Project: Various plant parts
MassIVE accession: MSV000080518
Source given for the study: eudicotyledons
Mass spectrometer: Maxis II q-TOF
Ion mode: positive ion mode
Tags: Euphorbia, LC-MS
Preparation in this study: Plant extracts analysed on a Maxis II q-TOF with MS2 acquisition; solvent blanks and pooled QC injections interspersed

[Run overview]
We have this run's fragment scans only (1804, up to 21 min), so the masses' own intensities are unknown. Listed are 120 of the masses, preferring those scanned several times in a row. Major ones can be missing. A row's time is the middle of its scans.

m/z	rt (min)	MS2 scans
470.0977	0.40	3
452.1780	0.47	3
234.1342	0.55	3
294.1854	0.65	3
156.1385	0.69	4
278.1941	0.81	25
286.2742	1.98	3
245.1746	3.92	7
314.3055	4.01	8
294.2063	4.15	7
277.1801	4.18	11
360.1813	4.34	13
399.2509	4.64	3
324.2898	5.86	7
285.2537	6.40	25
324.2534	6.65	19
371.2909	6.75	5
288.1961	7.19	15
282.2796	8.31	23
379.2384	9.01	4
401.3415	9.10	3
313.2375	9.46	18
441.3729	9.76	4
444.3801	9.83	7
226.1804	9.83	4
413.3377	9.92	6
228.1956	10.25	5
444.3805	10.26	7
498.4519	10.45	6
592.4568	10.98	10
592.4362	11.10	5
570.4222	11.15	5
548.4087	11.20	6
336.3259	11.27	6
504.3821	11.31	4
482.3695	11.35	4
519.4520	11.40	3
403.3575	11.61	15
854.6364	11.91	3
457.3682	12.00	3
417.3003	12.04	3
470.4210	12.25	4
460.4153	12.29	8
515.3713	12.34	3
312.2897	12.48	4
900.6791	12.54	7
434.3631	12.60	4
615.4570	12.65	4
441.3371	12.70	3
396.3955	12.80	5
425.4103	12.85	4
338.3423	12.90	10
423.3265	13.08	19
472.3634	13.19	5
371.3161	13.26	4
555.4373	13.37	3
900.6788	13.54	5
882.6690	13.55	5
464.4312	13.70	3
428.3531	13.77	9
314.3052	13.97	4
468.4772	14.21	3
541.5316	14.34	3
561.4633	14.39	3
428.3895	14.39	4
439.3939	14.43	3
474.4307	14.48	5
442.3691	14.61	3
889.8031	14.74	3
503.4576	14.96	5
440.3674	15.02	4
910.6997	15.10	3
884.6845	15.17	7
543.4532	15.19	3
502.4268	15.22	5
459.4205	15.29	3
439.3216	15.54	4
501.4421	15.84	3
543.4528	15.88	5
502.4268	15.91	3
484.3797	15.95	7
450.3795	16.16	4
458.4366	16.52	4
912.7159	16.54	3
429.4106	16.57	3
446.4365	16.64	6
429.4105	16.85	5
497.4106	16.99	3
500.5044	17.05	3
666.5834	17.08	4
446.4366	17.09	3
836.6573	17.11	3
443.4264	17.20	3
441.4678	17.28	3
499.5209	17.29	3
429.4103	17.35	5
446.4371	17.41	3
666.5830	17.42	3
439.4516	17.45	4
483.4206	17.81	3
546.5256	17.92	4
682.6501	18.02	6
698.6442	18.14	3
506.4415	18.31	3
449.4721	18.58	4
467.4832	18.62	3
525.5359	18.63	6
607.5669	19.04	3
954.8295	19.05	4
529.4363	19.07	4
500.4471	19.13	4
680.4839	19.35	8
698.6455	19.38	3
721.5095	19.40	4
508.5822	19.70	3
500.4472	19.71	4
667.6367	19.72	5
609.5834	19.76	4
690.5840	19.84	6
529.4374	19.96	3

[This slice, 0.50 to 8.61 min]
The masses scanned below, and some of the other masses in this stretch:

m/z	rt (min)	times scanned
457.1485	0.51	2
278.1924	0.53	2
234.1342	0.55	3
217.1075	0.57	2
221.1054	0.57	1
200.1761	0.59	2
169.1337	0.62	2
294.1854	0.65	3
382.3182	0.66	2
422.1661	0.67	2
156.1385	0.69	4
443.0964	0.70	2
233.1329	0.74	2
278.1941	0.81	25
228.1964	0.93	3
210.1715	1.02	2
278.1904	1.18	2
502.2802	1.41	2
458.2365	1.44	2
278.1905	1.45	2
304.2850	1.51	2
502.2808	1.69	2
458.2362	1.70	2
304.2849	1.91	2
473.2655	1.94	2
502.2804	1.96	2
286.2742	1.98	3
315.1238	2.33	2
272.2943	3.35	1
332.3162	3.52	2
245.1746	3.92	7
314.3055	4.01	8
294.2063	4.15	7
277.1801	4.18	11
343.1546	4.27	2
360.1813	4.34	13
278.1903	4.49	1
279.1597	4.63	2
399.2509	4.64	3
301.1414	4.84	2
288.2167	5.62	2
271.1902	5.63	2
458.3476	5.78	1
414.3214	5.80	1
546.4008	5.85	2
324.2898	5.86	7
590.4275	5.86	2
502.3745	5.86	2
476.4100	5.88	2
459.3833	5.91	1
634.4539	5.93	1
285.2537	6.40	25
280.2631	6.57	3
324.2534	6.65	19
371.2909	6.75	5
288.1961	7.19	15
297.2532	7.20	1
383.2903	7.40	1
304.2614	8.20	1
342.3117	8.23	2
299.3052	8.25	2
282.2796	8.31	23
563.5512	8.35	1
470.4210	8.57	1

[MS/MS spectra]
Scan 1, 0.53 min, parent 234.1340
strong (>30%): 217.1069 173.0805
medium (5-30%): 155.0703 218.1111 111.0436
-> Composition C10H20NO5+; not identified further. Estimated probability 1.00.
Peaks: 111.0436 C6H7O2+; 155.0703 C8H11O3+; 173.0805 C8H13O4+; 217.1069 C10H17O5+

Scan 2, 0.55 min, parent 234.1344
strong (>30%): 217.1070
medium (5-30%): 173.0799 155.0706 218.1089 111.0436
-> Composition C10H20NO5+; not identified further. Estimated probability 1.00.
Peaks: 111.0436 C6H7O2+; 155.0706 C8H11O3+; 173.0799 C8H13O4+; 217.1070 C10H17O5+

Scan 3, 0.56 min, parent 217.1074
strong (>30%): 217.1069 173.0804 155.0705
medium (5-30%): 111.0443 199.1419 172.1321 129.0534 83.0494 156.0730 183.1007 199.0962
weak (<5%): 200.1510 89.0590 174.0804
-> [M+H]+ of C10H16O5; best candidate, uncertain: Lactone G (AA-DEG), O=C1CCCCC(=O)OCCOCCO1. Estimated probability 0.60.
Peaks: 83.0494 C5H7O+; 89.0590 C4H9O2+; 111.0443 C6H7O2+; 155.0705 C8H11O3+; 173.0804 C8H13O4+; 199.0962 C10H15O4+; 217.1069 precursor
Possible structures for C10H16O5 [M+H]+ (probability): 60% Lactone G (AA-DEG), O=C1CCCCC(=O)OCCOCCO1; 40% other

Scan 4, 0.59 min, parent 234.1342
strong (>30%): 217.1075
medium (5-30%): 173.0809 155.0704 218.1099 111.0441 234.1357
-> Comes out with scan 3, and the two masses fit one molecule, C10H16O5, as [M+H]+ there and [M+NH4]+ here. So this ion is probably C10H20NO5+.
Peaks: 111.0441 C6H7O2+; 155.0704 C8H11O3+; 173.0809 C8H13O4+; 217.1075 C10H17O5+; 234.1357 precursor

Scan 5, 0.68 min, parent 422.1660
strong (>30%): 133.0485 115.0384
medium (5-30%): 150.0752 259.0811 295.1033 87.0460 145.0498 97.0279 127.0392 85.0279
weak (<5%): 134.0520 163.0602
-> [M+NH4]+ of C17H24O11; a weak lead is OCC1(O)COC(OCC2OC(Oc3ccc(O)cc3)C(O)C(O)C2O)C1O or something close to it. Estimated probability 0.52. Class: Organooxygen compounds.
Peaks: 85.0279 C4H5O2+; 97.0279 C5H5O2+; 115.0384 C5H7O3+; 127.0392 C6H7O3+; 133.0485 C5H9O4+; 145.0498 C6H9O4+; 150.0752 C5H12NO4+; 163.0602 C6H11O5+; 259.0811 C11H15O7+; 295.1033 C11H19O9+
Possible structures for C17H24O11 [M+NH4]+ (probability): 21% OCC1(O)COC(OCC2OC(Oc3ccc(O)cc3)C(O)C(O)C2O)C1O; 4% OCC1(O)COC(OCC2OC(Oc3ccccc3O)C(O)C(O)C2O)C1O; 3% OCC1OC(Oc2ccc(O)cc2)C(OC2OCC(O)(CO)C2O)C(O)C1O; 72% other

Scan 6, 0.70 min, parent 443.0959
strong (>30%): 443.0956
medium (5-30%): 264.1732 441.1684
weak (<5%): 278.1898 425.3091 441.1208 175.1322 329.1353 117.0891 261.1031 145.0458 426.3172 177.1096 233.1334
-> Elutes with scan 5, and together they fit one molecule, C17H24O11, as [M+NH4]+ there and [M+K]+ here. The ion is then C17H24KO11+.

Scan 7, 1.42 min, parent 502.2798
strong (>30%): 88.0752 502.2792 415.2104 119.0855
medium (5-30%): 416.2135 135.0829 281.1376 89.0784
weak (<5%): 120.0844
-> By mass alone: 119.0855 C9H11+, 88.0752 C4H10NO+. No formula scored well. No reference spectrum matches.

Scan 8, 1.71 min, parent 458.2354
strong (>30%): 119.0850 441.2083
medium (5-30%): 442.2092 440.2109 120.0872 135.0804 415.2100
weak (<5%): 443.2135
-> Precursor ion composition C21H31F3N5O3+; no structure assigned.
Peaks: 119.0850 C9H11+; 441.2083 C21H28F3N4O3+

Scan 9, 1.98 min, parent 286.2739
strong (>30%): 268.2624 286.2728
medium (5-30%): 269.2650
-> C17H36NO2+; most likely C17H35NO2 as [M+H]+. No structure assigned. Estimated probability 0.91.
Peaks: 268.2624 C17H34NO+; 286.2728 precursor

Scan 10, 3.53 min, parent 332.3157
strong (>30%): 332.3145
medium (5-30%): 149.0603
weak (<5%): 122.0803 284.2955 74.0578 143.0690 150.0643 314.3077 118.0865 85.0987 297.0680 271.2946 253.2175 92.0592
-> Ranked ion formulas (unconfirmed): C19H42NO3+, score 0.81. Assuming C19H42NO3+: fragments: 284.2955 C18H38NO+, 122.0803 C4H12NO3+, 118.0865 C5H12NO2+. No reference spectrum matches.

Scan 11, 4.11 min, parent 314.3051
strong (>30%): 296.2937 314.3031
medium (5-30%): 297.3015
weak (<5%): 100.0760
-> C19H40NO2+; most likely C19H39NO2 as [M+H]+. No structure assigned. Estimated probability 0.90.
Peaks: 100.0760 C5H10NO+; 296.2937 C19H38NO+; 314.3031 precursor

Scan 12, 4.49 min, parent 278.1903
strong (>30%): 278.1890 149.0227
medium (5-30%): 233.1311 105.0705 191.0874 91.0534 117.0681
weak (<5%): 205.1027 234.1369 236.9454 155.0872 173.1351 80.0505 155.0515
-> Composition C20H24N+; not identified further.

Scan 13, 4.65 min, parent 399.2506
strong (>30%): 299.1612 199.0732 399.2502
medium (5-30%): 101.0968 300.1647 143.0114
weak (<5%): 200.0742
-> Neutral formula C18H39O7P ([M+H]+); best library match Tri(butoxyethyl)phosphate, SMILES CCCCOCCOP(=O)(OCCOCCCC)OCCOCCCC. Regioisomers cannot be ruled out by MS2. (Organic phosphoric acids and derivatives).
Peaks: 101.0968 C6H13O+ (piece *CCOCCCC); 199.0732 C6H16O5P+; 299.1612 C12H28O6P+ (piece *OP(=O)(OCCOCCCC)OCCOCCCC); 399.2502 precursor

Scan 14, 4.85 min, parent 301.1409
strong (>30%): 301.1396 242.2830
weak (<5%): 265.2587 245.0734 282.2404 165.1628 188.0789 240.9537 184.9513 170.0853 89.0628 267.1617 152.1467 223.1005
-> Composition C16H22NaO4+; not identified further. This ion alone may not settle the call.

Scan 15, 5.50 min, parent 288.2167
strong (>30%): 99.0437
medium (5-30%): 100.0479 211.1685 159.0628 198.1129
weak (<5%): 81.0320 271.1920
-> Best ion formula, uncertain: C15H30NO4+. This spectrum alone may not be enough to confirm it. Estimated probability 0.61.
Peaks: 99.0437 C5H7O2+; 211.1685 C13H23O2+

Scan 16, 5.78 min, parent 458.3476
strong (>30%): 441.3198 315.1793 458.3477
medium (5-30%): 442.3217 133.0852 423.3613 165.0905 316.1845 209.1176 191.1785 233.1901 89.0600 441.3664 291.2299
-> [M+NH4]+ of C25H44O6; a weak lead is CCCCCCC(C)(C)c1ccc(OCCOCCOCCOCCOCCO)cc1 or something close to it. Estimated probability 0.52. Class: Benzene and substituted derivatives.
Peaks: 165.0905 C10H13O2+; 209.1176 C12H17O3+; 233.1901 C16H25O+; 315.1793 C16H27O6+; 441.3198 C25H45O6+; 458.3477 precursor
Possible structures for C25H44O6 [M+NH4]+ (probability): 30% CCCCCCC(C)(C)c1ccc(OCCOCCOCCOCCOCCO)cc1; 6% CCCCCCCCCc1ccc(OCCOCCOCCOCCOCCO)cc1; 4% CCC(C)CCC(CC)c1ccc(OCCOCCOCCOCCOCCO)cc1; 4% CCCCCC(C)(CC)c1ccc(OCCOCCOCCOCCOCCO)cc1; 56% other

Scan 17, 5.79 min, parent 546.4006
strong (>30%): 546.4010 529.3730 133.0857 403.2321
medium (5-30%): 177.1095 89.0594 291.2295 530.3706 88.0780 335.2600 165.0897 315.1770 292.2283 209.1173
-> Composition C29H56NO8+; not identified further. Estimated probability 0.99. Class: Benzene and substituted derivatives.
Peaks: 209.1173 C12H17O3+; 292.2283 C18H30NO2+; 403.2321 C20H35O8+; 529.3730 C29H53O8+; 530.3706 C28H52NO8+; 546.4010 precursor

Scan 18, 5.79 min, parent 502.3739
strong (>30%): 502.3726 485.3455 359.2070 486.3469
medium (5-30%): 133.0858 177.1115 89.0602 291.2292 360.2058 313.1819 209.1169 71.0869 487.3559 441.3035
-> Neutral losses: NH3 to 485.3455. By mass alone: 89.0602 C4H9O2+. No formula scored well. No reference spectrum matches.

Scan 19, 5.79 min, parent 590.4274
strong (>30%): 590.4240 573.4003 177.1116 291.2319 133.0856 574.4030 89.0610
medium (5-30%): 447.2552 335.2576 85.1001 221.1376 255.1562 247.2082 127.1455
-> Neutral losses: NH3 to 573.4003. By mass alone: 85.1001 C6H13+. No formula scored well. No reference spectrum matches.

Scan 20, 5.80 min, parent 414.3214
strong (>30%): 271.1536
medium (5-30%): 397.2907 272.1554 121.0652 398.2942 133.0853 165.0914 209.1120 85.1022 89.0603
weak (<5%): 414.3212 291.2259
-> [M+NH4]+ of C23H40O5; a weak lead is CCCCCCC(C)(C)c1ccc(OCCOCCOCCOCCO)cc1 or something close to it. Estimated probability 0.51.
Peaks: 121.0652 C8H9O+; 165.0914 C10H13O2+; 271.1536 C14H23O5+; 414.3212 precursor
Possible structures for C23H40O5 [M+NH4]+ (probability): 23% CCCCCCC(C)(C)c1ccc(OCCOCCOCCOCCO)cc1; 77% other

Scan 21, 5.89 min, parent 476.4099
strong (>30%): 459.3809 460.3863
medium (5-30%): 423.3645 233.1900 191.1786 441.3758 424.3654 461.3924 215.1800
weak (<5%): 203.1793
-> Best ion formula, uncertain: C30H54NO3+. This ion alone may not settle the call. Estimated probability 0.87.
Peaks: 203.1793 C15H23+; 215.1800 C16H23+; 233.1900 C16H25O+; 459.3809 C30H51O3+

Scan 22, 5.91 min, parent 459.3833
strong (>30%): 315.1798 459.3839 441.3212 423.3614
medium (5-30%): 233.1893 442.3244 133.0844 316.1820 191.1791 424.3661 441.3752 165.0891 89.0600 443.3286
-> Composition C30H51O3+; not identified further.

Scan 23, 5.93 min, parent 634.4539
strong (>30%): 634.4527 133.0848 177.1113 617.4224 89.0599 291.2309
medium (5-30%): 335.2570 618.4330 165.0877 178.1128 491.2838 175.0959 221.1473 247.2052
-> Nonoxynol-9, CCCCCCCCCc1ccc(OCCOCCOCCOCCOCCOCCOCCOCCOCCO)cc1 or a close isomer (C33H60O10, [M+NH4]+). Estimated probability 0.96.
Peaks: 89.0599 C4H9O2+; 133.0848 C6H13O3+; 175.0959 C8H15O4+; 177.1113 C8H17O4+; 247.2052 C17H27O+; 291.2309 C19H31O2+; 335.2570 C21H35O3+; 491.2838 C24H43O10+; 617.4224 C33H61O10+; 634.4527 precursor
Possible structures for C33H60O10 [M+NH4]+ (probability): 14% Nonoxynol-9, CCCCCCCCCc1ccc(OCCOCCOCCOCCOCCOCCOCCOCCOCCO)cc1; 7% CCCCCCC(C)(C)c1ccc(OCCOCCOCCOCCOCCOCCOCCOCCOCCO)cc1; 3% CCC(C)CC(C)(CC)c1ccc(OCCOCCOCCOCCOCCOCCOCCOCCOCCO)cc1; 76% other

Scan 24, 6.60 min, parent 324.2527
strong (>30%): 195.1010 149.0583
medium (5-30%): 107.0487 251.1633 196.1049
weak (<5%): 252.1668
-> [M+NH4]+ of C19H30O3; best candidate, uncertain: ethyl 3-(3,5-ditert-butyl-4-hydroxyphenyl)propanoate, CCOC(=O)CCc1cc(C(C)(C)C)c(O)c(C(C)(C)C)c1. Estimated probability 0.67.
Peaks: 107.0487 C7H7O+; 195.1010 C11H15O3+; 251.1633 C15H23O3+
Possible structures for C19H30O3 [M+NH4]+ (probability): 67% ethyl 3-(3,5-ditert-butyl-4-hydroxyphenyl)propanoate, CCOC(=O)CCc1cc(C(C)(C)C)c(O)c(C(C)(C)C)c1; 8% ethyl 3-[3,5-di(butan-2-yl)-4-hydroxyphenyl]propanoate, CCOC(=O)CCc1cc(C(C)CC)c(O)c(C(C)CC)c1; 25% other

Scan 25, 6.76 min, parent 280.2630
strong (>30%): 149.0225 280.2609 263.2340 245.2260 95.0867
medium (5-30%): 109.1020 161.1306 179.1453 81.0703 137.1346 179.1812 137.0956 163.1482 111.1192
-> Neutral losses: H2O + NH3 to 245.2260. By mass alone: 81.0703 C6H9+. No formula scored well. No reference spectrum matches.

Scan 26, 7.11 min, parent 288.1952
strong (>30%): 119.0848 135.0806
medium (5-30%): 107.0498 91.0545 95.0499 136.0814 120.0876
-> C18H26NO2+; most likely C18H22O2 as [M+NH4]+. No structure assigned. Estimated probability 0.96. Class: Benzene and substituted derivatives.
Peaks: 91.0545 C7H7+; 95.0499 C6H7O+; 107.0498 C7H7O+; 119.0848 C9H11+; 135.0806 C9H11O+
Possible structures for C18H22O2 [M+NH4]+ (probability): 10% Dicumyl peroxide, CC(C)(OOC(C)(C)c1ccccc1)c1ccccc1; 90% other

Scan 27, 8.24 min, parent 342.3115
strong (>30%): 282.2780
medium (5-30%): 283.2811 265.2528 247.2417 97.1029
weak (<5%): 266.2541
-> Ranked ion formulas (unconfirmed): C19H40N3O2+, score 0.32. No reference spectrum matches.

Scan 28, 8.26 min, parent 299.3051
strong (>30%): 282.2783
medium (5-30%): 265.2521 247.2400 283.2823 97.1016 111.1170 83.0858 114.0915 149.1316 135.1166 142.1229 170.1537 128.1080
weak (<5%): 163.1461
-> Composition C18H39N2O+; not identified further. Estimated probability 0.94.
Peaks: 83.0858 C6H11+; 97.1016 C7H13+; 111.1170 C8H15+; 114.0915 C6H12NO+; 142.1229 C8H16NO+; 170.1537 C10H20NO+; 282.2783 C18H36NO+

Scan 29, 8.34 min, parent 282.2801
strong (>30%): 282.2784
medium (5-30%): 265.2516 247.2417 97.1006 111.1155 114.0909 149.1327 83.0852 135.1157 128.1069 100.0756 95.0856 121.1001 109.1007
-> Composition C18H36NO+; not identified further. Estimated probability 1.00. Class: Fatty Acyls.
Peaks: 83.0852 C6H11+; 95.0856 C7H11+; 97.1006 C7H13+; 100.0756 C5H10NO+; 109.1007 C8H13+; 114.0909 C6H12NO+; 128.1069 C7H14NO+; 247.2417 C18H31+; 265.2516 C18H33O+; 282.2784 precursor

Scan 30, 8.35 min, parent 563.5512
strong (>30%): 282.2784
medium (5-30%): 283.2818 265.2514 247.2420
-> Composition C36H71N2O2+; not identified further. Estimated probability 1.00. Class: Fatty Acyls.
Peaks: 247.2420 C18H31+; 265.2514 C18H33O+; 282.2784 C18H36NO+

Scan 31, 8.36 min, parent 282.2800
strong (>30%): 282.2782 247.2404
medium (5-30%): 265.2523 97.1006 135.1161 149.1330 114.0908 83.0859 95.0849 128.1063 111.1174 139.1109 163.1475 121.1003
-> Composition C18H36NO+; not identified further. Estimated probability 1.00. Class: Fatty Acyls.
Peaks: 83.0859 C6H11+; 95.0849 C7H11+; 97.1006 C7H13+; 111.1174 C8H15+; 114.0908 C6H12NO+; 128.1063 C7H14NO+; 139.1109 C9H15O+; 247.2404 C18H31+; 265.2523 C18H33O+; 282.2782 precursor

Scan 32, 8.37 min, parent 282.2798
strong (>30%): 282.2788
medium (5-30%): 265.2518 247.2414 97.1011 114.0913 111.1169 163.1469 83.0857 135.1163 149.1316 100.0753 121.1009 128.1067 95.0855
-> [M+H]+ of FA 18:1 amide, C18H35NO; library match, given at the level the spectrum supports. The chain is known only by its carbons and double bonds. Compound class: fatty acid amide.
Peaks: 83.0857 C6H11+; 95.0855 C7H11+; 97.1011 C7H13+; 100.0753 C5H10NO+; 111.1169 C8H15+; 114.0913 C6H12NO+; 128.1067 C7H14NO+; 247.2414 C18H31+; 265.2518 C18H33O+; 282.2788 precursor

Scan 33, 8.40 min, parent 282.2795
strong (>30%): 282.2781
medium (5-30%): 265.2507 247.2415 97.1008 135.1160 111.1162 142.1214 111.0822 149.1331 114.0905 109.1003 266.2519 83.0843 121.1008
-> C18H36NO+; most likely C18H35NO as [M+H]+. No structure assigned. Estimated probability 0.95. Class: Fatty Acyls.
Peaks: 97.1008 C7H13+; 109.1003 C8H13+; 111.1162 C8H15+; 114.0905 C6H12NO+; 247.2415 C18H31+; 265.2507 C18H33O+; 282.2781 precursor

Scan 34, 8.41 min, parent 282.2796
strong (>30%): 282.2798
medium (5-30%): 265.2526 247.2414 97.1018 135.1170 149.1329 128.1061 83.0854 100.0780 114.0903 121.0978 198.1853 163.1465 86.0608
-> C18H36NO+; most likely C18H35NO as [M+H]+. No structure assigned. Estimated probability 0.94. Class: Fatty Acyls.
Peaks: 83.0854 C6H11+; 86.0608 C4H8NO+; 97.1018 C7H13+; 114.0903 C6H12NO+; 128.1061 C7H14NO+; 198.1853 C12H24NO+; 247.2414 C18H31+; 265.2526 C18H33O+; 282.2798 precursor

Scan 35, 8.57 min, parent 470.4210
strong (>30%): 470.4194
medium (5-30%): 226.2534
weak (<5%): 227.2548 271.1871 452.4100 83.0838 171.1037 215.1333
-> C28H56NO4+; most likely C28H55NO4 as [M+H]+. No structure assigned. Estimated probability 0.84. Class: Fatty Acyls.
Peaks: 226.2534 C15H32N+; 452.4100 C28H54NO3+; 470.4194 precursor

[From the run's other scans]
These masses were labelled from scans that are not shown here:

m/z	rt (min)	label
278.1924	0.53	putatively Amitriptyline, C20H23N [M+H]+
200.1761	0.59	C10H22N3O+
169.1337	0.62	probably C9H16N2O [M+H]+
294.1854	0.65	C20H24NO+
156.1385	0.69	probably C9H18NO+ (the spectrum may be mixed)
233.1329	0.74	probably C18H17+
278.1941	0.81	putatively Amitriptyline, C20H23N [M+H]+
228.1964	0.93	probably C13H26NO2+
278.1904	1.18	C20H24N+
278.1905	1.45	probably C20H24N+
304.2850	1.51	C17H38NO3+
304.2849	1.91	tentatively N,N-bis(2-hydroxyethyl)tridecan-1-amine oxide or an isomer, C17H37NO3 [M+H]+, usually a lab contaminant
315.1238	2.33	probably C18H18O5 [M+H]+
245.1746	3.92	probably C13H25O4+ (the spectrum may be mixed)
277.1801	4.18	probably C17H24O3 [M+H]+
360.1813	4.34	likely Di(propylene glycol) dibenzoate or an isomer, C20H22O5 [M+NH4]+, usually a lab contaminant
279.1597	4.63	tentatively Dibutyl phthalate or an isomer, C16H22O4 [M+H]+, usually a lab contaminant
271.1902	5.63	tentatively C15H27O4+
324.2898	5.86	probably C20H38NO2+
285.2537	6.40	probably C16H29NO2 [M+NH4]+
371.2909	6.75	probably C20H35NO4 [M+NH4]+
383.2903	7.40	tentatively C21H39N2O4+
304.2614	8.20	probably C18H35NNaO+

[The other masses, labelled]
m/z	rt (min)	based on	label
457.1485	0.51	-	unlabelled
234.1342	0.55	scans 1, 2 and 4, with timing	probably [M+NH4]+ of the molecule that gives 217.1075 (tentatively Lactone G (AA-DEG)), usually a lab contaminant
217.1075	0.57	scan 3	tentatively Lactone G (AA-DEG), C10H16O5 [M+H]+, usually a lab contaminant
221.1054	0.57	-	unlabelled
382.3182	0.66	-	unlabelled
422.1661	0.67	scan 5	tentatively OCC1(O)COC(OCC2OC(Oc3ccc(O)cc3)C(O)C(O)C2O)C1O or an isomer, C17H24O11 [M+NH4]+
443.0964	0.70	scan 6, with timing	probably [M+K]+ of the molecule that gives 422.1661 (C17H24O11)
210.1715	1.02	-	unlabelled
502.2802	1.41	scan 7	unlabelled
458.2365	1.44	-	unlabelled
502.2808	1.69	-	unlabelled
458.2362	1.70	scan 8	C21H31F3N5O3+
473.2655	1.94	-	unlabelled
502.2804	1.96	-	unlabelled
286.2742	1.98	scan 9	probably C17H35NO2 [M+H]+
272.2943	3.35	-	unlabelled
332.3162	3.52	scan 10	unlabelled
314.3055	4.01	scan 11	probably C19H39NO2 [M+H]+
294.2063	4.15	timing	probably [M+NH4]+ of the molecule that gives 277.1801 (C17H24O3)
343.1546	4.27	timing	probably [M+H]+ of the molecule that gives 360.1813 (likely Di(propylene glycol) dibenzoate or an isomer), usually a lab contaminant
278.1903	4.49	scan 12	probably C20H24N+
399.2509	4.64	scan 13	putatively Tri(butoxyethyl)phosphate, C18H39O7P [M+H]+, usually a lab contaminant
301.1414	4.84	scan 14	probably C16H22NaO4+
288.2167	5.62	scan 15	tentatively C15H30NO4+
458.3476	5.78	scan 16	tentatively CCCCCCC(C)(C)c1ccc(OCCOCCOCCOCCOCCO)cc1 or an isomer, C25H44O6 [M+NH4]+, usually a lab contaminant
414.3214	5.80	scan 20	tentatively CCCCCCC(C)(C)c1ccc(OCCOCCOCCOCCO)cc1 or an isomer, C23H40O5 [M+NH4]+, usually a lab contaminant
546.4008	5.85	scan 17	C29H56NO8+, in a PEG-type series, so probably a contaminant
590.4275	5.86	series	probably a PEG-type polymer or detergent, in a series 44.026 Da apart in neutral mass
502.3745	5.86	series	probably a PEG-type polymer or detergent, in a series 44.026 Da apart in neutral mass
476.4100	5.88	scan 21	tentatively C30H54NO3+
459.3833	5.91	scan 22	probably C30H51O3+
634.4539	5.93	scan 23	Nonoxynol-9 or an isomer, C33H60O10 [M+NH4]+, usually a lab contaminant
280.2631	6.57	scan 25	unlabelled
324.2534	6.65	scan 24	tentatively ethyl 3-(3,5-ditert-butyl-4-hydroxyphenyl)propanoate, C19H30O3 [M+NH4]+, usually a lab contaminant
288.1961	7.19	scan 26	probably C18H22O2 [M+NH4]+
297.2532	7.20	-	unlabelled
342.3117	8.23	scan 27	unlabelled
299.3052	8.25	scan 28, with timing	probably [M+NH4]+ of the molecule that gives 282.2796 (putatively FA 18:1 amide), usually a lab contaminant
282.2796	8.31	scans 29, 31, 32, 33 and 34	putatively FA 18:1 amide, C18H35NO [M+H]+, usually a lab contaminant
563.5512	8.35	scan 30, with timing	probably [2M+H]+ of the molecule that gives 282.2796 (putatively FA 18:1 amide), usually a lab contaminant
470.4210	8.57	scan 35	probably C28H55NO4 [M+H]+

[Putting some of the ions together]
- At 0.57 min, 2 masses probably come from one molecule, tentatively Lactone G (AA-DEG) (C10H16O5), usually a lab contaminant: 217.1075 [M+H]+ and 234.1342 [M+NH4]+.
- At 0.67 min, 2 masses probably come from one molecule, tentatively OCC1(O)COC(OCC2OC(Oc3ccc(O)cc3)C(O)C(O)C2O)C1O or an isomer (C17H24O11): 422.1661 [M+NH4]+ and 443.0964 [M+K]+.
- At 4.18 min, 2 masses probably come from one molecule, C17H24O3: 277.1801 [M+H]+ and 294.2063 [M+NH4]+.
- At 4.34 min, 2 masses probably come from one molecule, likely Di(propylene glycol) dibenzoate or an isomer (C20H22O5), usually a lab contaminant: 360.1813 [M+NH4]+ and 343.1546 [M+H]+.
- At 8.31 min, 3 masses probably come from one molecule, putatively FA 18:1 amide (C18H35NO), usually a lab contaminant: 282.2796 [M+H]+, 299.3052 [M+NH4]+ and 563.5512 [2M+H]+.